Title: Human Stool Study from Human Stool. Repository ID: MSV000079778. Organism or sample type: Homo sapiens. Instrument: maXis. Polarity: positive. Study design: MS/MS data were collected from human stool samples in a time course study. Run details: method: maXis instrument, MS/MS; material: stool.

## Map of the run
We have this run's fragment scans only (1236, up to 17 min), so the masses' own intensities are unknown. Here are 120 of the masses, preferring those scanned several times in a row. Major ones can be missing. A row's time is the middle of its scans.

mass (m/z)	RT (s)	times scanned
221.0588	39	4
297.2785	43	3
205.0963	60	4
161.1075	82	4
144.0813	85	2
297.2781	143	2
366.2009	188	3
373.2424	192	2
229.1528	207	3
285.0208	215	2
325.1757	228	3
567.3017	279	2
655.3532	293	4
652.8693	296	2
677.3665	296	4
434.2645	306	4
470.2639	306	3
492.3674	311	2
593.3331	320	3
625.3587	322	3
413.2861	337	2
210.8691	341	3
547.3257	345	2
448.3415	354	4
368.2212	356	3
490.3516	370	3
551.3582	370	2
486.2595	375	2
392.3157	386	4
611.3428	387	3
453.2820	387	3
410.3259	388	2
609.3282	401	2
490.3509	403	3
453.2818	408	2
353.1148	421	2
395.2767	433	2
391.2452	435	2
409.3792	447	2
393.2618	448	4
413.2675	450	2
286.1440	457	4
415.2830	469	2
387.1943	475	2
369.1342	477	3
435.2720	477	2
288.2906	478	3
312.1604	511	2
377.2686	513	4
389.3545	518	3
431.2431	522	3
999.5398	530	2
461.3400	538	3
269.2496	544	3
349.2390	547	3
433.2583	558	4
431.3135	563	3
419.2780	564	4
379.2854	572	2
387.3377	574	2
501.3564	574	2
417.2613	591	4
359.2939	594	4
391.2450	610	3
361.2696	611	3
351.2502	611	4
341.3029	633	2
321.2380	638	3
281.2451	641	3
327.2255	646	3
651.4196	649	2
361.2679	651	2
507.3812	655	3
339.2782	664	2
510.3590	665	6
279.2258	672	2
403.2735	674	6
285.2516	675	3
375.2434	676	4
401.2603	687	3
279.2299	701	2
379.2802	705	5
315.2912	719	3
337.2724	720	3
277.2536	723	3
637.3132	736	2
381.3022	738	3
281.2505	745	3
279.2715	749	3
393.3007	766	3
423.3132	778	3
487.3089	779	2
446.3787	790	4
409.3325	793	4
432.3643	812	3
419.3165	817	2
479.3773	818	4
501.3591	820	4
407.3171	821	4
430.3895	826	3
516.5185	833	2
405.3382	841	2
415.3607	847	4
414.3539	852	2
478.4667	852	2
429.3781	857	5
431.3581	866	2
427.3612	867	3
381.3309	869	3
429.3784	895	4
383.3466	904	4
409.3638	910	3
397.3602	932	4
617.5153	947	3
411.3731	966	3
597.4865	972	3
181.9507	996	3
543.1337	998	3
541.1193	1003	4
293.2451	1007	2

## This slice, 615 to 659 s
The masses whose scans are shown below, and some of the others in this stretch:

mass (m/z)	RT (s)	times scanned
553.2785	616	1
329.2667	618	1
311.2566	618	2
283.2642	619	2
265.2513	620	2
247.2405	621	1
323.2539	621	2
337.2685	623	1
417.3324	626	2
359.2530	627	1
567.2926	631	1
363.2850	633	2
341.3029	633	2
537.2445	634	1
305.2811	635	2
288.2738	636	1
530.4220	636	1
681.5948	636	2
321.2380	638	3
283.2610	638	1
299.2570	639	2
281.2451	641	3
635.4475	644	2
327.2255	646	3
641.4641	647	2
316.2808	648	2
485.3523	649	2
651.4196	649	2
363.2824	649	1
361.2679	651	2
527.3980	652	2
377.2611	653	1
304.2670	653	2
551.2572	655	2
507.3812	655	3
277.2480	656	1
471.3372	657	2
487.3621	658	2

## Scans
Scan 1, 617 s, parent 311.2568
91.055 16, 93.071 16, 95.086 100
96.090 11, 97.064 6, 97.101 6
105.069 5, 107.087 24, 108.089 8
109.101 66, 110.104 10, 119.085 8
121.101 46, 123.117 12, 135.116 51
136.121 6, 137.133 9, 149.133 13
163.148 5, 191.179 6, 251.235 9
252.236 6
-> Composition C19H35O3+; not identified further. Confidence 1.00.
Fragment ions:
91.055 C7H7+
93.071 C7H9+
95.086 C7H11+
97.064 C6H9O+
97.101 C7H13+
105.069 C8H9+
107.087 C8H11+
109.101 C8H13+
119.085 C9H11+
121.101 C9H13+ (loss of C10H22O3)
123.117 C9H15+ (loss of C10H20O3)
135.116 C10H15+ (loss of C9H20O3)
137.133 C10H17+ (loss of C9H18O3)
149.133 C11H17+ (loss of C8H18O3)
163.148 C12H19+ (loss of C7H16O3)
191.179 C14H23+ (loss of C5H12O3)

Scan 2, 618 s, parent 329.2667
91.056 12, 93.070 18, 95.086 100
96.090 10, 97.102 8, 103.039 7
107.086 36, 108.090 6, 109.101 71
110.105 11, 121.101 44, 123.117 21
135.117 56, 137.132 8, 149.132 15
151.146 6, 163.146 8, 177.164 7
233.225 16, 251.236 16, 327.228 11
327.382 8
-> [M+H]+ of C19H36O4; a weak lead is 1,2-dihydroxyheptadec-16-en-4-yl acetate, C=CCCCCCCCCCCCC(CC(O)CO)OC(C)=O or something close to it. Confidence 0.68.
Fragment ions:
91.056 C7H7+
93.070 C7H9+
95.086 C7H11+
97.102 C7H13+
103.039 C4H7O3+
107.086 C8H11+
109.101 C8H13+
121.101 C9H13+
123.117 C9H15+
135.117 C10H15+
137.132 C10H17+ (loss of C9H20O4)
149.132 C11H17+
177.164 C13H21+
233.225 C17H29+
251.236 C17H31O+ (loss of C2H6O3)

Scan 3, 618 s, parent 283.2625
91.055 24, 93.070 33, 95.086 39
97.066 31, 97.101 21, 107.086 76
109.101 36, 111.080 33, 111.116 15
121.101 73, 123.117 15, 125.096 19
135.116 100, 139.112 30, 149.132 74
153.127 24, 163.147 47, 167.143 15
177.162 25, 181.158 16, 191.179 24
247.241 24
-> Composition C18H35O2+; not identified further. Confidence 1.00.
Fragment ions:
91.055 C7H7+
93.070 C7H9+
95.086 C7H11+ (loss of C11H24O2)
97.066 C6H9O+ (loss of C12H26O)
97.101 C7H13+ (loss of C11H22O2)
107.086 C8H11+
109.101 C8H13+ (loss of C10H22O2)
111.080 C7H11O+ (loss of C11H24O)
111.116 C8H15+ (loss of C10H20O2)
121.101 C9H13+
123.117 C9H15+ (loss of C9H20O2)
125.096 C8H13O+ (loss of C10H22O)
135.116 C10H15+
139.112 C9H15O+ (loss of C9H20O)
149.132 C11H17+
153.127 C10H17O+ (loss of C8H18O)
167.143 C11H19O+ (loss of C7H16O)
181.158 C12H21O+ (loss of C6H14O)
247.241 C18H31+ (loss of 2 H2O)

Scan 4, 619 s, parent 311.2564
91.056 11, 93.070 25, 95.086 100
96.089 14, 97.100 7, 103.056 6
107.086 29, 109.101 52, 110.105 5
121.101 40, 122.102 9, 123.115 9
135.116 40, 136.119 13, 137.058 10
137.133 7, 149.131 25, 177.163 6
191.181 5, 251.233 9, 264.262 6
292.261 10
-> Comes out with scan 2, and the two masses fit one molecule, C19H36O4, as [M+H]+ there and [M+H-H2O]+ here. That would make the ion C19H35O3+.
Fragment ions:
91.056 C7H7+
93.070 C7H9+
95.086 C7H11+
97.100 C7H13+
103.056 C8H7+
107.086 C8H11+
109.101 C8H13+
121.101 C9H13+ (loss of C10H22O3)
135.116 C10H15+ (loss of C9H20O3)
137.133 C10H17+ (loss of C9H18O3)
177.163 C13H21+ (loss of C6H14O3)
191.181 C14H23+ (loss of C5H12O3)

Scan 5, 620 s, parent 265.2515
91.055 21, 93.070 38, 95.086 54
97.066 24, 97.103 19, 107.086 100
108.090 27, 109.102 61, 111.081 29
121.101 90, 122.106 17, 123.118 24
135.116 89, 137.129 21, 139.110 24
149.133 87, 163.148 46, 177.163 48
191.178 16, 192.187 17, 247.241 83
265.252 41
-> Tentative composition C18H33O+. Confidence 0.80.
Fragment ions:
91.055 C7H7+
93.070 C7H9+ (loss of C11H24O)
95.086 C7H11+ (loss of C11H22O)
97.066 C6H9O+ (loss of C12H24)
97.103 C7H13+ (loss of C11H20O)
107.086 C8H11+ (loss of C10H22O)
109.102 C8H13+ (loss of C10H20O)
111.081 C7H11O+ (loss of C11H22)
121.101 C9H13+ (loss of C9H20O)
123.118 C9H15+ (loss of C9H18O)
135.116 C10H15+ (loss of C8H18O)
149.133 C11H17+ (loss of C7H16O)
163.148 C12H19+ (loss of C6H14O)
177.163 C13H21+ (loss of C5H12O)
191.178 C14H23+ (loss of C4H10O)
247.241 C18H31+ (loss of H2O)
265.252 C18H33O+ precursor

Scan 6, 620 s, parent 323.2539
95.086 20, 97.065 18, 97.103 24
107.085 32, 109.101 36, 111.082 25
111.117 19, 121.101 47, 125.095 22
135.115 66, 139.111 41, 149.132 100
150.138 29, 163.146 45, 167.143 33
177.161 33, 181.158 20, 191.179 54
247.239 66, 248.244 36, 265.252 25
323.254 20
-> By mass alone: 111.117 C8H15+, 97.103 C7H13+.

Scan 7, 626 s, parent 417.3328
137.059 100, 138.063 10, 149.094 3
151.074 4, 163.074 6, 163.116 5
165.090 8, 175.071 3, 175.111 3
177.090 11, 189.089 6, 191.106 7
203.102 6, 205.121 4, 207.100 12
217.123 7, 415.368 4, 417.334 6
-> Tentative composition C27H45O3+. This scan alone may not settle the call. Confidence 0.87.
Fragment ions:
137.059 C8H9O2+
151.074 C9H11O2+
163.074 C10H11O2+
165.090 C10H13O2+
177.090 C11H13O2+
191.106 C12H15O2+
207.100 C12H15O3+
217.123 C14H17O2+
417.334 C27H45O3+ precursor

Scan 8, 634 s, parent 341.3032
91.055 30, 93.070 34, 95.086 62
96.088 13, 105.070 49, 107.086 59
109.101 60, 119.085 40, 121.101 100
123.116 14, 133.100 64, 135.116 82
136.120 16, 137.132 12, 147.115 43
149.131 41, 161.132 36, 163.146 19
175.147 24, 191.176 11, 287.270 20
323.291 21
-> C21H41O3+; most likely C21H40O3 as [M+H]+. No structure assigned. This scan alone may not settle the call. Confidence 0.86.
Fragment ions:
91.055 C7H7+
93.070 C7H9+
95.086 C7H11+
105.070 C8H9+
107.086 C8H11+
109.101 C8H13+
119.085 C9H11+
121.101 C9H13+
123.116 C9H15+
133.100 C10H13+
135.116 C10H15+
137.132 C10H17+
149.131 C11H17+
161.132 C12H17+

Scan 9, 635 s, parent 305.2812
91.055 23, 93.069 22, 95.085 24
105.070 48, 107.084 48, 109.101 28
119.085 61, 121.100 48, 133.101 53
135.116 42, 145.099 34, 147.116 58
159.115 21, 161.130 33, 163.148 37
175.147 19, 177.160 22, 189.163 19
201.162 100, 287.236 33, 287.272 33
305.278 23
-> Comes out with scan 8, and the two masses fit one molecule, C21H40O3, as [M+H]+ there and [M+H-2H2O]+ here. Without that clue: Tentative formulas, best first: C16H37N2O3+ 0.09. Mass differences fit H2O to 287.272.

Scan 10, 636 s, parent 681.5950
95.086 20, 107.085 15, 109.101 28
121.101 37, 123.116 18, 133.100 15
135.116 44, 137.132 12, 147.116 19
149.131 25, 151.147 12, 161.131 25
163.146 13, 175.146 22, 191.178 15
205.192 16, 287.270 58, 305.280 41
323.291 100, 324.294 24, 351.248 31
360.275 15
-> Comes out with scan 8, and together they fit one molecule, C21H40O3, as [M+H]+ there and [2M+H]+ here. The ion is then C42H81O6+.

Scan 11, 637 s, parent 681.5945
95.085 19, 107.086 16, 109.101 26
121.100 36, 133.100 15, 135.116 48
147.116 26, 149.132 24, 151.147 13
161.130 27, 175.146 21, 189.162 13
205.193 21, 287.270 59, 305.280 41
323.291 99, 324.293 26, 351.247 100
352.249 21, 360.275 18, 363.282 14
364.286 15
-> Comes out with scan 8, and the two masses fit one molecule, C21H40O3, as [M+H]+ there and [2M+H]+ here. So this ion is probably C42H81O6+.

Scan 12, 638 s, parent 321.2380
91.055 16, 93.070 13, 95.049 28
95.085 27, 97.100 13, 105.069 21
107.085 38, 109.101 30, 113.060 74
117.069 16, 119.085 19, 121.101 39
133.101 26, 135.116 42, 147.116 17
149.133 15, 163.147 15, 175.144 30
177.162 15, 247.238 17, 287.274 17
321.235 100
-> Tentative formulas, best first: C15H33N2O5+ 0.19. Mass differences fit C2H2O3 to 247.238. By mass alone: 97.100 C7H13+.

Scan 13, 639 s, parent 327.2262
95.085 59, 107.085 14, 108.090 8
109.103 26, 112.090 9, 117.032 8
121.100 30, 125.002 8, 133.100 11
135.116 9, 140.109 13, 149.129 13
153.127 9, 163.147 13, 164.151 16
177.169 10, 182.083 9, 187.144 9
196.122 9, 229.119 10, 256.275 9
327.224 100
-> Tentative formulas, best first: C17H31N2O4+ 0.11. By mass alone: 109.103 C8H13+.

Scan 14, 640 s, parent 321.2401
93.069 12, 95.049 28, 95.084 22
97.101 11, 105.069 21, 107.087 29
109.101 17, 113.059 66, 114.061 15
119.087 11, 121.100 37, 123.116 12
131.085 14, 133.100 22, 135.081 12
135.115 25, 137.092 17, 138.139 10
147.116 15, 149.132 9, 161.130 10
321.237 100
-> Tentative formulas, best first: C15H33N2O5+ 0.23; C20H33O3+ 0.16. By mass alone: 107.087 C8H11+, 97.101 C7H13+.

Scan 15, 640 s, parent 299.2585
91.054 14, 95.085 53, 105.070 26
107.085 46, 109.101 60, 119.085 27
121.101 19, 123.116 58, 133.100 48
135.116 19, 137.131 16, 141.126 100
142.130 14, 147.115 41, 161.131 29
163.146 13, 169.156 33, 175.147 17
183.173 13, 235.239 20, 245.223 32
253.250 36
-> Tentative composition C18H35O3+. Confidence 0.90. Class: Fatty Acyls.
Fragment ions:
91.054 C7H7+
95.085 C7H11+
105.070 C8H9+
107.085 C8H11+
109.101 C8H13+ (loss of C10H22O3)
119.085 C9H11+
121.101 C9H13+
123.116 C9H15+ (loss of C9H20O3)
133.100 C10H13+
135.116 C10H15+
141.126 C9H17O+ (loss of C9H18O2)
147.115 C11H15+
183.173 C12H23O+ (loss of C6H12O2)

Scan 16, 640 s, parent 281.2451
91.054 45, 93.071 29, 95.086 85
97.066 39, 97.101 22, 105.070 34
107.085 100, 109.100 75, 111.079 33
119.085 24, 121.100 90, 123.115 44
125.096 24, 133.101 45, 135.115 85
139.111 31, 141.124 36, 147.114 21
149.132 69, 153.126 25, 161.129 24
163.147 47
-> Tentative composition C18H33O2+. This scan alone may not settle the call. Confidence 0.87.
Fragment ions:
91.054 C7H7+
93.071 C7H9+ (loss of C11H24O2)
95.086 C7H11+ (loss of C11H22O2)
97.066 C6H9O+ (loss of C12H24O)
97.101 C7H13+ (loss of C11H20O2)
105.070 C8H9+
107.085 C8H11+ (loss of C10H22O2)
109.100 C8H13+ (loss of C10H20O2)
119.085 C9H11+
121.100 C9H13+ (loss of C9H20O2)
125.096 C8H13O+ (loss of C10H20O)
133.101 C10H13+
139.111 C9H15O+ (loss of C9H18O)
149.132 C11H17+ (loss of C7H16O2)

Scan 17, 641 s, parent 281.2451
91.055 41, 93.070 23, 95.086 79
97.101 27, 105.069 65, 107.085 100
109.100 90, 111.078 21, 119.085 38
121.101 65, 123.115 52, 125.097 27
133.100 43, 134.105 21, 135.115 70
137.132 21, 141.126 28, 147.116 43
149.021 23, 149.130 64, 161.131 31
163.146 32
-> Composition C18H33O2+; not identified further. This scan alone may not settle the call. Confidence 0.97.
Fragment ions:
91.055 C7H7+
93.070 C7H9+ (loss of C11H24O2)
95.086 C7H11+ (loss of C11H22O2)
97.101 C7H13+ (loss of C11H20O2)
105.069 C8H9+
107.085 C8H11+ (loss of C10H22O2)
109.100 C8H13+ (loss of C10H20O2)
119.085 C9H11+
121.101 C9H13+ (loss of C9H20O2)
123.115 C9H15+ (loss of C9H18O2)
125.097 C8H13O+ (loss of C10H20O)
133.100 C10H13+
137.132 C10H17+ (loss of C8H16O2)
147.116 C11H15+

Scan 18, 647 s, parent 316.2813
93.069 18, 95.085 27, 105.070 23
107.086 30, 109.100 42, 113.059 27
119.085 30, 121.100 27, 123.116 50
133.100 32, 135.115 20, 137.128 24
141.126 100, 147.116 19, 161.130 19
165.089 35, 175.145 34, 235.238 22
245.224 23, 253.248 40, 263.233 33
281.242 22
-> Mass differences fit H2O + NH3 to 281.242.

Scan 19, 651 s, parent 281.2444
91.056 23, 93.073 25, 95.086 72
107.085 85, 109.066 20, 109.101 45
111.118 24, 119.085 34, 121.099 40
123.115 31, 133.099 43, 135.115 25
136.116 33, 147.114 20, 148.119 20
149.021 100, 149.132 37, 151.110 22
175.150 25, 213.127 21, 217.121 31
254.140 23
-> Not annotated.

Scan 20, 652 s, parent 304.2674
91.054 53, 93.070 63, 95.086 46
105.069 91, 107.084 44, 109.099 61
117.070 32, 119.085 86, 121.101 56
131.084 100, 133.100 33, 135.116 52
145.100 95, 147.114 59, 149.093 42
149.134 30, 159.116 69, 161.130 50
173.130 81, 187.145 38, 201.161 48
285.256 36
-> Tentative composition C20H34NO+.

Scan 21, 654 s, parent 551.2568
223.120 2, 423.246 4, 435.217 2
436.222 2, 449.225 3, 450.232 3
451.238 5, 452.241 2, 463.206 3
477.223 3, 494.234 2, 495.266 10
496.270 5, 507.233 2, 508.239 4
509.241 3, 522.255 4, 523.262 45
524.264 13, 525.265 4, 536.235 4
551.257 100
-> Tentative formulas, best first: C22H39N4O12+ 0.09. Mass differences fit CO to 523.262.

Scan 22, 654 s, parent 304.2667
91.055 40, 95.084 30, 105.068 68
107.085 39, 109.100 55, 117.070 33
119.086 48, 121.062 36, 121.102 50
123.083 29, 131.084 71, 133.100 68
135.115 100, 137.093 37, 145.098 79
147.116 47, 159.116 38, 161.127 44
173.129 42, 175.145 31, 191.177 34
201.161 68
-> Tentative composition C20H34NO+. Some main peaks are unassigned, so the spectrum may be mixed.

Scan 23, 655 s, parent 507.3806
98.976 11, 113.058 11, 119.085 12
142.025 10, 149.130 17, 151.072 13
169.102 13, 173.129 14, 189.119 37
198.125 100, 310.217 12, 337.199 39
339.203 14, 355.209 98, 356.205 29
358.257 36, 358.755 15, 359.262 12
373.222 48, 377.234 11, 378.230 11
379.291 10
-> Unknown.

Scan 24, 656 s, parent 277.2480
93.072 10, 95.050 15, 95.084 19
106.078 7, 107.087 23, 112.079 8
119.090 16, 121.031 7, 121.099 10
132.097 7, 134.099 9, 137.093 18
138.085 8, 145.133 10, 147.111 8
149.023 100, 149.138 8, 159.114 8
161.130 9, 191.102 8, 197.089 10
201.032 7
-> Unknown.

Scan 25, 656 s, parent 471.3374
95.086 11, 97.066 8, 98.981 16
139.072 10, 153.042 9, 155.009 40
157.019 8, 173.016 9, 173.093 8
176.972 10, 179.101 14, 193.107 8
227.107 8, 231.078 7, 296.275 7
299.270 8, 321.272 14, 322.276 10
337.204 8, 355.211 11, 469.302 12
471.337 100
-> By mass alone: 95.086 C7H11+.

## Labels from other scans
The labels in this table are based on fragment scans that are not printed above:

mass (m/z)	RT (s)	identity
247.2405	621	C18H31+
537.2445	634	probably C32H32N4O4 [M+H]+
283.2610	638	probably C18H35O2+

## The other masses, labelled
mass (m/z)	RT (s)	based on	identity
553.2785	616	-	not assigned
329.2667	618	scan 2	tentatively 1,2-dihydroxyheptadec-16-en-4-yl acetate or an isomer, C19H36O4 [M+H]+
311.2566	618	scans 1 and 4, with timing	probably [M+H-H2O]+ of the molecule that gives 329.2667 (tentatively 1,2-dihydroxyheptadec-16-en-4-yl acetate or an isomer)
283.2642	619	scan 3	C18H35O2+
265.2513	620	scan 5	tentatively C18H33O+
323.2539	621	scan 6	not assigned
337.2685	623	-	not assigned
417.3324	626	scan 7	tentatively C27H45O3+
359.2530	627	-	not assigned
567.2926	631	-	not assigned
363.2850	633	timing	probably [M+Na]+ of the molecule that gives 341.3029 (C21H40O3)
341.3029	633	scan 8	probably C21H40O3 [M+H]+
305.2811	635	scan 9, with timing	probably [M+H-2H2O]+ of the molecule that gives 341.3029 (C21H40O3)
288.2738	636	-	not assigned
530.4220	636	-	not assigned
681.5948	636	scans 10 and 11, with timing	probably [2M+H]+ of the molecule that gives 341.3029 (C21H40O3)
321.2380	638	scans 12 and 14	not assigned
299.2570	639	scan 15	tentatively C18H35O3+
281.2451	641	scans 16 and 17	tentatively C18H33O2+
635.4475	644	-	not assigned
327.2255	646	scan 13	not assigned
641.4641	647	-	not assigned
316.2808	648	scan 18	not assigned
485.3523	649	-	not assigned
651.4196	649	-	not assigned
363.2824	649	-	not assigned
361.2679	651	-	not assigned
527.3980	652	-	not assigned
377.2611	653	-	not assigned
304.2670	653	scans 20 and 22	tentatively C20H34NO+
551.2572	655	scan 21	not assigned
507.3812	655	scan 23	not assigned
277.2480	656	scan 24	not assigned
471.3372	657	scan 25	not assigned
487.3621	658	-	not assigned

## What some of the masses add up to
- At 618 s, 2 masses probably come from one molecule, tentatively 1,2-dihydroxyheptadec-16-en-4-yl acetate or an isomer (C19H36O4): 329.2667 [M+H]+ and 311.2566 [M+H-H2O]+.
- At 633 s, 4 masses probably come from one molecule, C21H40O3: 341.3029 [M+H]+, 363.2850 [M+Na]+, 305.2811 [M+H-2H2O]+ and 681.5948 [2M+H]+.